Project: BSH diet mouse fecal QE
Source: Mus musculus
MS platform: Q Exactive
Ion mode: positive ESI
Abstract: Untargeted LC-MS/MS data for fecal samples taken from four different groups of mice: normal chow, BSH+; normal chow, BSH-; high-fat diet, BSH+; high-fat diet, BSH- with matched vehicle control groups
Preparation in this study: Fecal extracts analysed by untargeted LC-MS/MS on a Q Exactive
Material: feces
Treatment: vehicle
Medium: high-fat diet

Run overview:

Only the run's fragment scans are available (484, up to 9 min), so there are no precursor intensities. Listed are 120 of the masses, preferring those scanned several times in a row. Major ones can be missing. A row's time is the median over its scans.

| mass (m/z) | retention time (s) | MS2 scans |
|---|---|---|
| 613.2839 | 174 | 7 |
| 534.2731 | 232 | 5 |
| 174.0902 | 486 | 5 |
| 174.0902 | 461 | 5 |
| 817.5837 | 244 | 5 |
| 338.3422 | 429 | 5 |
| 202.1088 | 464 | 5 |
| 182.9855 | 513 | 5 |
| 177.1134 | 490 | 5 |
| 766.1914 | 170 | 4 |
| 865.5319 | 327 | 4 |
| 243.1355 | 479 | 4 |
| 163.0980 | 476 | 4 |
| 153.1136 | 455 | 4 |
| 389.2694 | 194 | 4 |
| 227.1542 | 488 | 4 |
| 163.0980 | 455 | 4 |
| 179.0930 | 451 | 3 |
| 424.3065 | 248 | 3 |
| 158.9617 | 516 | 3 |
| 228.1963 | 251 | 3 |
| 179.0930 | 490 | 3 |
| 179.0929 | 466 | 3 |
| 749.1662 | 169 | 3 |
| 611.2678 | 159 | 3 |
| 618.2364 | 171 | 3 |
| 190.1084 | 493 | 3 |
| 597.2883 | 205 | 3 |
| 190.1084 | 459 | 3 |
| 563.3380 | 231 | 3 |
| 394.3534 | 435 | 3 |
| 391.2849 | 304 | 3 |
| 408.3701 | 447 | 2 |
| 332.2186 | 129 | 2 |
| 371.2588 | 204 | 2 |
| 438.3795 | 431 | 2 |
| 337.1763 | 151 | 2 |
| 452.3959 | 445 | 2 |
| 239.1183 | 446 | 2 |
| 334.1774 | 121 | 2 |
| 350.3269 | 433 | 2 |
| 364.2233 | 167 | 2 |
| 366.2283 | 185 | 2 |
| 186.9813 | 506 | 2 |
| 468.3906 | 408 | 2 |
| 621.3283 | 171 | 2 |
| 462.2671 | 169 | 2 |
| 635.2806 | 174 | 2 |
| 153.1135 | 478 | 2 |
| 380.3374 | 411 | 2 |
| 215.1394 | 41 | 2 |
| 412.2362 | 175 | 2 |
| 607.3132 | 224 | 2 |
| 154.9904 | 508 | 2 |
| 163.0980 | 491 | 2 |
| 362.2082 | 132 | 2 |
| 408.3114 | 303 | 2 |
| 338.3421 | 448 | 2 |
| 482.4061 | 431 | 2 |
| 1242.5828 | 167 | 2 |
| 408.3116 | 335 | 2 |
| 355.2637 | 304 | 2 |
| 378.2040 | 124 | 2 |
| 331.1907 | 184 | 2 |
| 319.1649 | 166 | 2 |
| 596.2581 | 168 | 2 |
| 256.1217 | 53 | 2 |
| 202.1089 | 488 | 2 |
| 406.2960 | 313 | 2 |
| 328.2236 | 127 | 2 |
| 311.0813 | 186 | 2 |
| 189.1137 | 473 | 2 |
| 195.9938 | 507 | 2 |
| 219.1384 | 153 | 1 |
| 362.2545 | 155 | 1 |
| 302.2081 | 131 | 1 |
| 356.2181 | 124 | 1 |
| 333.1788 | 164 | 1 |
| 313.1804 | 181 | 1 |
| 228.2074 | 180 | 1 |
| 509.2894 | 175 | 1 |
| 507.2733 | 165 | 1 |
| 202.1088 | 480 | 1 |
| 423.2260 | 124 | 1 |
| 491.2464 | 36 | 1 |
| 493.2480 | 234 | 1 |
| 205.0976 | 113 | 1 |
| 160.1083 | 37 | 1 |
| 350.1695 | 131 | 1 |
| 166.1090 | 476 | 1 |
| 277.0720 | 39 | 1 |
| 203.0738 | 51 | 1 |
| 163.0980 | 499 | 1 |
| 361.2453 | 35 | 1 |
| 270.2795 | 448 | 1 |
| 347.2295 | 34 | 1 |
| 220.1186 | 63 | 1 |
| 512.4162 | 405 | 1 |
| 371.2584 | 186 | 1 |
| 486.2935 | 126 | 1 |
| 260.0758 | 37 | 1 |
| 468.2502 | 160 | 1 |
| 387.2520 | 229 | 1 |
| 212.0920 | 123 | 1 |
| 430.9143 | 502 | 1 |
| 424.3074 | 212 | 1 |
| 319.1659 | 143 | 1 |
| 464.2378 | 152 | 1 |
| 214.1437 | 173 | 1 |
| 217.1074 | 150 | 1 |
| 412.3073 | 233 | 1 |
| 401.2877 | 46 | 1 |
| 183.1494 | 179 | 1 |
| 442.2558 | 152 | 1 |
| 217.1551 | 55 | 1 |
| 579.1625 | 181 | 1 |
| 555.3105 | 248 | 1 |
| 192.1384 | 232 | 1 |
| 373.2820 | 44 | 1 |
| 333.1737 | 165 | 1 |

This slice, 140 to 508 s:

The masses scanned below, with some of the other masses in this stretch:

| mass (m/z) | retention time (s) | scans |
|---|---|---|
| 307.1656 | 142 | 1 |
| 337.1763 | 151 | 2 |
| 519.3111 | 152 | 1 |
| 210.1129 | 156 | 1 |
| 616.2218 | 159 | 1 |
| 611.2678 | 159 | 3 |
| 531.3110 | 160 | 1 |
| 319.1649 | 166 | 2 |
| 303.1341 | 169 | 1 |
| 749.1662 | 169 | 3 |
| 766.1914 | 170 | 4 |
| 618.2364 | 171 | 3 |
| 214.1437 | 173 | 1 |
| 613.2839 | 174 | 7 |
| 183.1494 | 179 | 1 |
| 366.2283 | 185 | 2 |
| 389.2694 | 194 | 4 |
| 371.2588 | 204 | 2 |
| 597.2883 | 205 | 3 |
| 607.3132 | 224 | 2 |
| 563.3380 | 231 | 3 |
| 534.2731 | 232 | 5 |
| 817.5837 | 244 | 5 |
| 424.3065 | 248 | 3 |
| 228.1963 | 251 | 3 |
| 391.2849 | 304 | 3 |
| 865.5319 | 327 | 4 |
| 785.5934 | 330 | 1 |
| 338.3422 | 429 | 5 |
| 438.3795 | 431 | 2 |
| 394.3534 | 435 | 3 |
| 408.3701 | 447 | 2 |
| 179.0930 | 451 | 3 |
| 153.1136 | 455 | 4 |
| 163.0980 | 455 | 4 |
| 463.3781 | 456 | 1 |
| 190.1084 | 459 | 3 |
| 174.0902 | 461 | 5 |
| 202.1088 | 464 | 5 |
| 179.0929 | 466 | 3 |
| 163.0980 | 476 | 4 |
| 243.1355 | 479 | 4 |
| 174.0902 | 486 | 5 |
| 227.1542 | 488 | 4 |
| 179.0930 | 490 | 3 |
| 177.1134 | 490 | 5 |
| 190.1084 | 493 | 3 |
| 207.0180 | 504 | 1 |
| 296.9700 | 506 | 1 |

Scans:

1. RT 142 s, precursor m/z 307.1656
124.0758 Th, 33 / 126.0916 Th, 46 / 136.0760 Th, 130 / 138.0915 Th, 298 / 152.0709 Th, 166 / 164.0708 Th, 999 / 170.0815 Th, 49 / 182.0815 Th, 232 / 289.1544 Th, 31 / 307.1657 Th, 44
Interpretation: The ion is C16H23N2O4+.
Annotated peaks: 126.0916 = C7H12NO+ | 136.0760 = C8H10NO+ | 138.0915 = C8H12NO+ | 152.0709 = C8H10NO2+ | 164.0708 = C9H10NO2+ | 170.0815 = C8H12NO3+ | 182.0815 = C9H12NO3+ | 307.1657 = precursor

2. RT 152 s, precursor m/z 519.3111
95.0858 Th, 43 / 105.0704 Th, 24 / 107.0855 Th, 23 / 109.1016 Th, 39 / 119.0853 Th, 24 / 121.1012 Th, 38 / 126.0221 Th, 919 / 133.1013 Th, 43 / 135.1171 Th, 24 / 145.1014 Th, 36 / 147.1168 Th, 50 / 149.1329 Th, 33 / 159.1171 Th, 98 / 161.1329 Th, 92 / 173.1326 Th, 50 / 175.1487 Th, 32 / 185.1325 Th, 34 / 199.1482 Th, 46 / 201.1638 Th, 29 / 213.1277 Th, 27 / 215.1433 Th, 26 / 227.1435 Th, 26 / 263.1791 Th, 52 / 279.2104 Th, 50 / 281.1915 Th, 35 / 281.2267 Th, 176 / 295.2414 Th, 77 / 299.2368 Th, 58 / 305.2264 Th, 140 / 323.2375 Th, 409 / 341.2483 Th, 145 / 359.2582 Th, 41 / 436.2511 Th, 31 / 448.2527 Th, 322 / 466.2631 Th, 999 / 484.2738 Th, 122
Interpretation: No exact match. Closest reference: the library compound, CC(CCC(=O)O)C1CCC2C3C(O)CC4CC(NCCS(=O)(=O)O)CCC4(C)C3CCC12C ([M+NH4]+ 517.3306), shifted by +1.9793 (+O -CH2). (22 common, 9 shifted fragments) Ion C25H47N2O7S+, neutral C25H43NO7S. The formula is firmer than the structure.
Annotated peaks: 95.0858 = C7H11+ | 105.0704 = C8H9+ | 107.0855 = C8H11+ | 109.1016 = C8H13+ | 119.0853 = C9H11+ | 121.1012 = C9H13+ | 126.0221 = C2H8NO3S+ | 133.1013 = C10H13+ | 135.1171 = C10H15+ | 145.1014 = C11H13+ | 147.1168 = C11H15+ | 149.1329 = C11H17+ | 159.1171 = C12H15+ | 161.1329 = C12H17+ | 173.1326 = C13H17+ | 175.1487 = C13H19+ | 185.1325 = C14H17+ | 199.1482 = C15H19+ | 201.1638 = C15H21+ | 213.1277 = C15H17O+ | 215.1433 = C15H19O+ | 227.1435 = C16H19O+ | 341.2483 = C23H33O2+ | 359.2582 = C23H35O3+ | 448.2527 = C25H38NO4S+ | 466.2631 = C25H40NO5S+ (loss of 2 H2O + NH3) | 484.2738 = C25H42NO6S+ (loss of H2O + NH3)

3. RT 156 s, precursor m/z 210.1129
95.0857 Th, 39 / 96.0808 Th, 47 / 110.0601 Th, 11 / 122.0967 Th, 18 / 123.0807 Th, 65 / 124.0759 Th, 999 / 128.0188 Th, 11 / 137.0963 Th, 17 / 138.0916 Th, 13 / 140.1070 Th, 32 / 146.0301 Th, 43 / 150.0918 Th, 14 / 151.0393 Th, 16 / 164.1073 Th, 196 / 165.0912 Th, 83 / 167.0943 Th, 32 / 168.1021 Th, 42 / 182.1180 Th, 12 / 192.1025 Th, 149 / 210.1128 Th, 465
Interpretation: Likely formula C11H15NO3 ([M+H]+, ion C11H16NO3+).
Annotated peaks: 96.0808 = C6H10N+ | 123.0807 = C8H11O+ (loss of C3H5NO2) | 124.0759 = C7H10NO+ (loss of C4H6O2) | 164.1073 = C10H14NO+ (loss of CH2O2) | 165.0912 = C10H13O2+ (loss of CH3NO) | 168.1021 = C9H14NO2+ (loss of C2H2O) | 192.1025 = C11H14NO2+ (loss of H2O) | 210.1128 = precursor

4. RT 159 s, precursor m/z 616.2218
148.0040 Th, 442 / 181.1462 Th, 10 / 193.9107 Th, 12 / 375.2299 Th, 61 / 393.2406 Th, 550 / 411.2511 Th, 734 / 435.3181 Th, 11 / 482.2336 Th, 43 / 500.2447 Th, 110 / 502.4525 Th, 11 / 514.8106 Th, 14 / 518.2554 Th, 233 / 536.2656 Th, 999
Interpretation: Likely formula C26H43NO10S2 ([M+Na]+, ion C26H43NNaO10S2+). Likely class: Steroids and steroid derivatives.
Ranked candidates for C26H43NO10S2 [M+Na]+: CC(CCC(=O)NCCS(=O)(=O)O)C1CCC2C3C(=O)CC4CC(OS(=O)(=O)O)CCC4(C)C3CC(O)C12C (in silico) 0.07 | CC(CCC(=O)NCCS(=O)(=O)O)C1CCC2C3C(OS(=O)(=O)O)CC4CC(=O)CCC4(C)C3CC(O)C12C (in silico) 0.04 | not listed 0.89
Annotated peaks: 411.2511 = C24H36NaO4+ | 500.2447 = C25H40O8S+• | 518.2554 = C26H41NNaO6S+ (loss of H2O4S) | 536.2656 = C26H43NNaO7S+ (loss of SO3)

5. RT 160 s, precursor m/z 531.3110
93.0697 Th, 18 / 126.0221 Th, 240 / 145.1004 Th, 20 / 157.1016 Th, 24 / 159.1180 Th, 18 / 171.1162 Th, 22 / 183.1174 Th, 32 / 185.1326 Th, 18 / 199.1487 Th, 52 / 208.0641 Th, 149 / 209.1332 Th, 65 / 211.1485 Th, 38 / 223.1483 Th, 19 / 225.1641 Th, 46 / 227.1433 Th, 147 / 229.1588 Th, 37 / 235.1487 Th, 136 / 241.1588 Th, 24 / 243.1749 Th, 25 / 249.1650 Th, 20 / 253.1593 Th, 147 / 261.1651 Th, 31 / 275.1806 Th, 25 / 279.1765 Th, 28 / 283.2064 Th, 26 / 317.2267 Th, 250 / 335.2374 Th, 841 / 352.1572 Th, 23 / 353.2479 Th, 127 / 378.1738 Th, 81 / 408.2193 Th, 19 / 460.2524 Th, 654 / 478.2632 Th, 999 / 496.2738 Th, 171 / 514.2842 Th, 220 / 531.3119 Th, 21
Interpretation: Likely formula C26H43NO7S ([M+NH4]+, ion C26H47N2O7S+). Likely class: Steroids and steroid derivatives.
Ranked candidates for C26H43NO7S [M+NH4]+: 7-oxo-taurodeoxycholate, CC(CCC(=O)NCCS(=O)(=O)O)C1CCC2C3C(=O)CC4CC(O)CCC4(C)C3CC(O)C12C 0.44 | not listed 0.56
Annotated peaks: 126.0221 = C2H8NO3S+ | 199.1487 = C15H19+ | 208.0641 = C7H14NO4S+ | 209.1332 = C16H17+ | 225.1641 = C17H21+ | 227.1433 = C16H19O+ | 460.2524 = C26H38NO4S+ | 478.2632 = C26H40NO5S+ (loss of 2 H2O + NH3) | 496.2738 = C26H42NO6S+ (loss of H2O + NH3) | 514.2842 = C26H44NO7S+ (loss of NH3) | 531.3119 = precursor

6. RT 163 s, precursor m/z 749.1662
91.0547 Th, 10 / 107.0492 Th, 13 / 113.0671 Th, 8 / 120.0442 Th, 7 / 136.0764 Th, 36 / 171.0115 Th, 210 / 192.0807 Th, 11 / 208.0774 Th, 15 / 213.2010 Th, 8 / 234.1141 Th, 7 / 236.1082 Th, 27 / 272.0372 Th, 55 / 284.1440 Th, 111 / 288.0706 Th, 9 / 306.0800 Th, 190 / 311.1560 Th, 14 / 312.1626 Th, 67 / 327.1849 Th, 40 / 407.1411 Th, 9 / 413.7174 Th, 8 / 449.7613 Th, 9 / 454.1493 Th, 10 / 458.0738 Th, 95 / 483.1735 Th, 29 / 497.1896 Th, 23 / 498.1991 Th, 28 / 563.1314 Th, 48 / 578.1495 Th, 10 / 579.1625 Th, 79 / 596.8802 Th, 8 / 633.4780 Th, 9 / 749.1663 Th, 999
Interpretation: Neutral formula C37H36N2O9S3 ([M+H]+); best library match Acid Blue 9, SMILES C(C)N(Cc1cccc(S(=O)(=O)[O-])c1)c1ccc(C(=C2C=CC(=[N+](CC)Cc3cccc(S(=O)(=O)O)c3)C=C2)c2ccccc2S(=O)(=O)O)cc1. Belongs to Benzene and substituted derivatives.
Annotated peaks: 91.0547 = C7H7+ benzyl/tropylium | 107.0492 = C7H7O+ | 136.0764 = C8H10NO+ | 171.0115 = C7H7O3S+ | 192.0807 = C14H10N+ | 284.1440 = C21H18N+ | 306.0800 = C15H16NO4S+ | 312.1626 = C16H26NO3S+ | 458.0738 = C22H20NO6S2+ | 483.1735 = C29H27N2O3S+ | 498.1991 = C30H30N2O3S+• | 563.1314 = C29H27N2O6S2+ | 749.1663 = precursor

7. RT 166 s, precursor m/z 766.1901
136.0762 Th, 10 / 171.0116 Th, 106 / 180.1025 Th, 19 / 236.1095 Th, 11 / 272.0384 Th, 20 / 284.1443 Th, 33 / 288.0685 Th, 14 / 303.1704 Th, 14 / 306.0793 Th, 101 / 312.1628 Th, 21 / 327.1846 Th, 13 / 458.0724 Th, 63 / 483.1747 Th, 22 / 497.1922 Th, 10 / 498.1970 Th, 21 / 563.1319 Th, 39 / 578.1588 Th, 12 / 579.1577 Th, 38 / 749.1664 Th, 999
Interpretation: Appears at about the same time as scan 6, and the two masses fit one molecule, C37H36N2O9S3, as [M+H]+ there and [M+NH4]+ here. [M+NH4]+ of C37H36N2O9S3; best candidate, uncertain: Acid Blue 9, CCN(Cc1cccc(S(=O)(=O)O)c1)c1ccc(C(=C2C=CC(=[N+](CC)Cc3cccc(S(=O)(=O)[O-])c3)C=C2)c2ccccc2S(=O)(=O)O)cc1. Likely class: Benzene and substituted derivatives.
Ranked candidates for C37H36N2O9S3 [M+NH4]+: Acid Blue 9, CCN(Cc1cccc(S(=O)(=O)O)c1)c1ccc(C(=C2C=CC(=[N+](CC)Cc3cccc(S(=O)(=O)[O-])c3)C=C2)c2ccccc2S(=O)(=O)O)cc1 0.60 | CCN(Cc1ccccc1S(=O)(=O)O)c1ccc(C(=C2C=CC(=[N+](CC)Cc3ccccc3S(=O)(=O)O)C=C2)c2ccccc2S(=O)(=O)[O-])cc1 0.07 | C.I. Acid Green 5, CCN(Cc1cccc(S(=O)(=O)O)c1)c1ccc(C(=C2C=CC(=[N+](CC)Cc3cccc(S(=O)(=O)[O-])c3)C=C2)c2ccc(S(=O)(=O)O)cc2)cc1 0.04 | CCN(Cc1ccc(S(=O)(=O)O)cc1)c1ccc(C(=C2C=CC(=[N+](CC)Cc3ccc(S(=O)(=O)O)cc3)C=C2)c2ccccc2S(=O)(=O)[O-])cc1 0.03 | not listed 0.26
Annotated peaks: 171.0116 = C7H7O3S+ | 749.1664 = C37H37N2O9S3+ (loss of NH3)

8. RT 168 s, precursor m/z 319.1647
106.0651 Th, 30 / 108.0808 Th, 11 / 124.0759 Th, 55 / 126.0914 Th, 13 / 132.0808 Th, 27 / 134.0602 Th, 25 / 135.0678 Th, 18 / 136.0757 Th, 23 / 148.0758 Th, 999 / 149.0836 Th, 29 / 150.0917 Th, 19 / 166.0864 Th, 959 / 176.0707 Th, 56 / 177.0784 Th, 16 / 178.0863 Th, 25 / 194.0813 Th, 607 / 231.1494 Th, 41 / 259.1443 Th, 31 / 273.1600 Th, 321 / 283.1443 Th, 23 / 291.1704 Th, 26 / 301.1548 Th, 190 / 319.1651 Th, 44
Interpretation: Likely formula C17H22N2O4 ([M+H]+, ion C17H23N2O4+).
Annotated peaks: 124.0759 = C7H10NO+ | 148.0758 = C9H10NO+ | 166.0864 = C9H12NO2+ | 176.0707 = C10H10NO2+ | 194.0813 = C10H12NO3+ | 231.1494 = C14H19N2O+ (loss of C3H4O3) | 273.1600 = C16H21N2O2+ (loss of CH2O2) | 301.1548 = C17H21N2O3+ (loss of H2O) | 319.1651 = precursor

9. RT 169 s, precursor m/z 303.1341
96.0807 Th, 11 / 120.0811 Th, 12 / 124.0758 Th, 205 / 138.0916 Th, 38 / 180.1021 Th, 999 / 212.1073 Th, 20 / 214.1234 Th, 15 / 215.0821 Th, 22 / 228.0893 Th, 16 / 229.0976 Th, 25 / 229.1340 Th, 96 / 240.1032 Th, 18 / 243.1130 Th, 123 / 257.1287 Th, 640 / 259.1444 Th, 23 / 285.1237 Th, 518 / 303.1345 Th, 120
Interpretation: Likely formula C16H18N2O4 ([M+H]+, ion C16H19N2O4+).
Ranked candidates for C16H18N2O4 [M+H]+: C=CC1=C(C)C(=CC2=C(C)C(CCC(=O)O)C(=O)N2)NC1=O 0.17 | not listed 0.83
Annotated peaks: 124.0758 = C7H10NO+ | 180.1021 = C10H14NO2+ | 229.1340 = C14H17N2O+ (loss of C2H2O3) | 243.1130 = C14H15N2O2+ (loss of C2H4O2) | 257.1287 = C15H17N2O2+ (loss of CH2O2) | 285.1237 = C16H17N2O3+ (loss of H2O) | 303.1345 = precursor

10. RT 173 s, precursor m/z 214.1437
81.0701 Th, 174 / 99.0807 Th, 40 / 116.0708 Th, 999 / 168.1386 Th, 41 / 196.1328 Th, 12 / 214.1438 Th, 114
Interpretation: Likely formula C11H19NO3 ([M+H]+, ion C11H20NO3+). Likely class: Carboxylic acids and derivatives.
Ranked candidates for C11H19NO3 [M+H]+: 1-(4-methylpentanoyl)pyrrolidine-2-carboxylic acid, CC(C)CCC(=O)N1CCCC1C(=O)O (in silico) 0.10 | 1-hexanoylpyrrolidine-2-carboxylic acid, CCCCCC(=O)N1CCCC1C(=O)O 0.04 | not listed 0.86
Annotated peaks: 81.0701 = C6H9+ | 99.0807 = C6H11O+ | 116.0708 = C5H10NO2+ (loss of C6H10O) | 168.1386 = C10H18NO+ (loss of CH2O2) | 214.1438 = precursor

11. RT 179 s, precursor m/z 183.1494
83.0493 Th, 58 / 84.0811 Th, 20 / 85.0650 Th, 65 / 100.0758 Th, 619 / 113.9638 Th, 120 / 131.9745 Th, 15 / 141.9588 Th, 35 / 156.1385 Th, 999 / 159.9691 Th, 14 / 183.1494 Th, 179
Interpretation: Likely formula C10H18N2O ([M+H]+, ion C10H19N2O+).
Annotated peaks: 83.0493 = C5H7O+ | 85.0650 = C5H9O+ (loss of C5H10N2) | 100.0758 = C5H10NO+ (loss of C5H9N) | 156.1385 = C9H18NO+ (loss of HCN) | 183.1494 = precursor

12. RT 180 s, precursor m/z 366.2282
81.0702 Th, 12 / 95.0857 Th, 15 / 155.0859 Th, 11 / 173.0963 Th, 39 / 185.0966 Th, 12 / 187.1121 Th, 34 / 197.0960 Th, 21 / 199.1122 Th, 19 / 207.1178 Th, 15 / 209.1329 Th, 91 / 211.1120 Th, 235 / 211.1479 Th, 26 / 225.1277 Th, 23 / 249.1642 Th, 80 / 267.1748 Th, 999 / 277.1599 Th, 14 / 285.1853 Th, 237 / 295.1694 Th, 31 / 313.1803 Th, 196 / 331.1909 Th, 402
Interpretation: Likely formula C20H28O5 ([M+NH4]+, ion C20H32NO5+). Likely class: Prenol lipids.
Annotated peaks: 249.1642 = C19H21+ | 267.1748 = C19H23O+ | 285.1853 = C19H25O2+ | 313.1803 = C20H25O3+ (loss of 2 H2O + NH3) | 331.1909 = C20H27O4+ (loss of H2O + NH3)

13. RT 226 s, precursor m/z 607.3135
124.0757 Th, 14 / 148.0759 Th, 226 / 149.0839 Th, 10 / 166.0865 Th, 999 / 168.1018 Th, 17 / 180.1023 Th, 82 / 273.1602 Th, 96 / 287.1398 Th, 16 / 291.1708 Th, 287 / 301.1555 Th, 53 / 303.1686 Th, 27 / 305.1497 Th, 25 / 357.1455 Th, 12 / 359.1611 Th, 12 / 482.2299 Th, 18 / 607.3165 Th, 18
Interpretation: Best ion formula, uncertain: C33H43N4O7+. Likely class: Tetrapyrroles and derivatives.
Annotated peaks: 148.0759 = C9H10NO+ | 166.0865 = C9H12NO2+ | 180.1023 = C10H14NO2+ | 273.1602 = C16H21N2O2+ | 291.1708 = C16H23N2O3+ | 301.1555 = C17H21N2O3+ | 607.3165 = precursor

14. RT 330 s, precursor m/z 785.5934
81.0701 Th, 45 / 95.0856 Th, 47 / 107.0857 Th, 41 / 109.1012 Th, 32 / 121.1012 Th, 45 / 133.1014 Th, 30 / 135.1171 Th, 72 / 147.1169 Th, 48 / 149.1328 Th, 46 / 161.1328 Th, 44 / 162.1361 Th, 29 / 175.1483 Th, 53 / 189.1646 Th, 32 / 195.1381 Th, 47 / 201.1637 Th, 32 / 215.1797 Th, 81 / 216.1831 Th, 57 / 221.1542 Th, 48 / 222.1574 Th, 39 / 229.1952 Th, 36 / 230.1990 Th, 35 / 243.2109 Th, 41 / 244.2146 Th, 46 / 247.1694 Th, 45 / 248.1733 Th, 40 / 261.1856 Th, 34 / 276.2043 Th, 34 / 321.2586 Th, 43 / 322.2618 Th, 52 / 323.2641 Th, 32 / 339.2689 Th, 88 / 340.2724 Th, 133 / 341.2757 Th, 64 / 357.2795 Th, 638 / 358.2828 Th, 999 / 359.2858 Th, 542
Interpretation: The ion is C48H81O8+. Much of the strong signal is not assigned to this ion.

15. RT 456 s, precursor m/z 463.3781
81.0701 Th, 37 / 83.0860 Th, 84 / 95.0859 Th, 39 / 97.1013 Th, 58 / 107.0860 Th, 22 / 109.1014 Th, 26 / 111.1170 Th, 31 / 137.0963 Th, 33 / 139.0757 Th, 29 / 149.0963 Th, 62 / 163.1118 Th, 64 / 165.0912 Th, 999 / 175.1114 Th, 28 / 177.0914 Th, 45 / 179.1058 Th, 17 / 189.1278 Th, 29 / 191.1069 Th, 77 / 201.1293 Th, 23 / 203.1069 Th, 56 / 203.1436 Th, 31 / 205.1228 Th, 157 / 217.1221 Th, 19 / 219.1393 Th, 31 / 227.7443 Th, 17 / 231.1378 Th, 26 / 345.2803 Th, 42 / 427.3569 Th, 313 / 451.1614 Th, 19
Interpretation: Tentatively Cc1c(C)c2c(c(C)c1O)CCC(C)(CCCC(C)CCCC(C)(O)CCCC(C)(C)O)O2 or a related isomer (C29H50O4, [M+H]+). Likely class: Prenol lipids.
Ranked candidates for C29H50O4 [M+H]+: Cc1c(C)c2c(c(C)c1O)CCC(C)(CCCC(C)CCCC(C)(O)CCCC(C)(C)O)O2 0.15 | Cc1c(C)c2c(c(C)c1O)CCC(C)(CCCC(C)CC(O)CC(C)CCCC(C)(C)O)O2 0.05 | not listed 0.80
Annotated peaks: 83.0860 = C6H11+ | 97.1013 = C7H13+ | 149.0963 = C10H13O+ | 163.1118 = C11H15O+ | 165.0912 = C10H13O2+ | 177.0914 = C11H13O2+ | 191.1069 = C12H15O2+ | 203.1069 = C13H15O2+ | 205.1228 = C13H17O2+ | 345.2803 = C23H37O2+ | 427.3569 = C29H47O2+ (loss of 2 H2O)

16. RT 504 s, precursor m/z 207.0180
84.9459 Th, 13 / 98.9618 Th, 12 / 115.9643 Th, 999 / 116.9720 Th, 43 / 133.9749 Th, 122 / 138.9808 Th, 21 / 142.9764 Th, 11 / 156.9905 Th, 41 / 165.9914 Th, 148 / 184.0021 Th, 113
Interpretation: Likely inorganic or metal-containing ion.

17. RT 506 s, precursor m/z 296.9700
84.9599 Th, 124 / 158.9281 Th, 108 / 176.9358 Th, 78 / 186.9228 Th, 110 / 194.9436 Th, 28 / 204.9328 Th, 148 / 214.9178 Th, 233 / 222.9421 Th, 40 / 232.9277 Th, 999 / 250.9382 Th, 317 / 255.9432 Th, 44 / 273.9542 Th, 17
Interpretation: Likely inorganic or metal-containing ion.

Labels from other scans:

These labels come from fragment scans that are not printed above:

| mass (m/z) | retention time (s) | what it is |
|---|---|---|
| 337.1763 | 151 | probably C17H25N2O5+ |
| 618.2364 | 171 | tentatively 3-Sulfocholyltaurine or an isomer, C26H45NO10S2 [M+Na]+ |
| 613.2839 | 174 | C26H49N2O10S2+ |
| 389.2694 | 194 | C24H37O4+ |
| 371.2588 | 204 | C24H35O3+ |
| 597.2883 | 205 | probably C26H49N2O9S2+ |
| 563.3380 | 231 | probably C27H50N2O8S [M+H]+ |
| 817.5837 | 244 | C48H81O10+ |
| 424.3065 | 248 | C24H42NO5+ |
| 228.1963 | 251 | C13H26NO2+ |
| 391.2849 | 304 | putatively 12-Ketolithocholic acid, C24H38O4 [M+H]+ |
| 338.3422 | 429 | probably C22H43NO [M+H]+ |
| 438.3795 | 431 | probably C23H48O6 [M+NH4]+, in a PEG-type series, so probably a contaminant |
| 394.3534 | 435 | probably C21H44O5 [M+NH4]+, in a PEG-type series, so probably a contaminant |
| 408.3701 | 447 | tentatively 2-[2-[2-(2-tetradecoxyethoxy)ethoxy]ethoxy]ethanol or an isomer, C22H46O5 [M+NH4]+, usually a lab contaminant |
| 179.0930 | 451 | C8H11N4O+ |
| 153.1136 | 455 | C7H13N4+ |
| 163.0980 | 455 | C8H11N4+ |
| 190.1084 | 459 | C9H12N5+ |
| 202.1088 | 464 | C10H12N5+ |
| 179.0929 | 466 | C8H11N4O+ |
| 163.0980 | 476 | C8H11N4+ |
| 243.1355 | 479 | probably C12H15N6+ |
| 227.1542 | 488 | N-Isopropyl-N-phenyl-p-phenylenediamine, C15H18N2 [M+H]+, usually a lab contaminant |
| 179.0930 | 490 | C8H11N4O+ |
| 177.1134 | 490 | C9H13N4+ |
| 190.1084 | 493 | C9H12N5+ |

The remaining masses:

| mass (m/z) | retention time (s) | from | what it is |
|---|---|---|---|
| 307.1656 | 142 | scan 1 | C16H23N2O4+ |
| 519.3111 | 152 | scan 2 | probably C25H43NO7S [M+NH4]+ |
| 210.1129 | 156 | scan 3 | probably C11H15NO3 [M+H]+ |
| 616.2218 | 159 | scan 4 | probably C26H43NO10S2 [M+Na]+ |
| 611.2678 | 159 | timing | probably [M+NH4]+ of the molecule that gives 616.2218 (C26H43NO10S2) |
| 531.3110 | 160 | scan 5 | probably C26H43NO7S [M+NH4]+ |
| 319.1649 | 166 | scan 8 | probably C17H22N2O4 [M+H]+ |
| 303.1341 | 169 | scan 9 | probably C16H18N2O4 [M+H]+ |
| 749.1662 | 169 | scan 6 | putatively Acid Blue 9, C37H36N2O9S3 [M+H]+, usually a lab contaminant |
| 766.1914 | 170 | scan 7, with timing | probably [M+NH4]+ of the molecule that gives 749.1662 (putatively Acid Blue 9), usually a lab contaminant |
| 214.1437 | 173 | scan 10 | probably C11H19NO3 [M+H]+ |
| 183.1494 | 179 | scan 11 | probably C10H18N2O [M+H]+ |
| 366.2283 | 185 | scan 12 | probably C20H28O5 [M+NH4]+ |
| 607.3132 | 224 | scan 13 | tentatively C33H43N4O7+ |
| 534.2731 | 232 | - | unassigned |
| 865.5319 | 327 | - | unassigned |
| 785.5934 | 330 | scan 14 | probably C48H81O8+ (the spectrum may be mixed) |
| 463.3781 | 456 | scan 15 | tentatively Cc1c(C)c2c(c(C)c1O)CCC(C)(CCCC(C)CCCC(C)(O)CCCC(C)(C)O)O2 or an isomer, C29H50O4 [M+H]+ |
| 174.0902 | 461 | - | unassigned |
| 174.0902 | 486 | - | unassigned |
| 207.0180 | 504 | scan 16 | probably an inorganic or metal-containing ion |
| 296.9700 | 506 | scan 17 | probably an inorganic or metal-containing ion |

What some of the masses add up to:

- At 159 s, 2 masses probably come from one molecule, C26H43NO10S2: 616.2218 [M+Na]+ and 611.2678 [M+NH4]+.
- At 169 s, 2 masses probably come from one molecule, putatively Acid Blue 9 (C37H36N2O9S3), usually a lab contaminant: 749.1662 [M+H]+ and 766.1914 [M+NH4]+.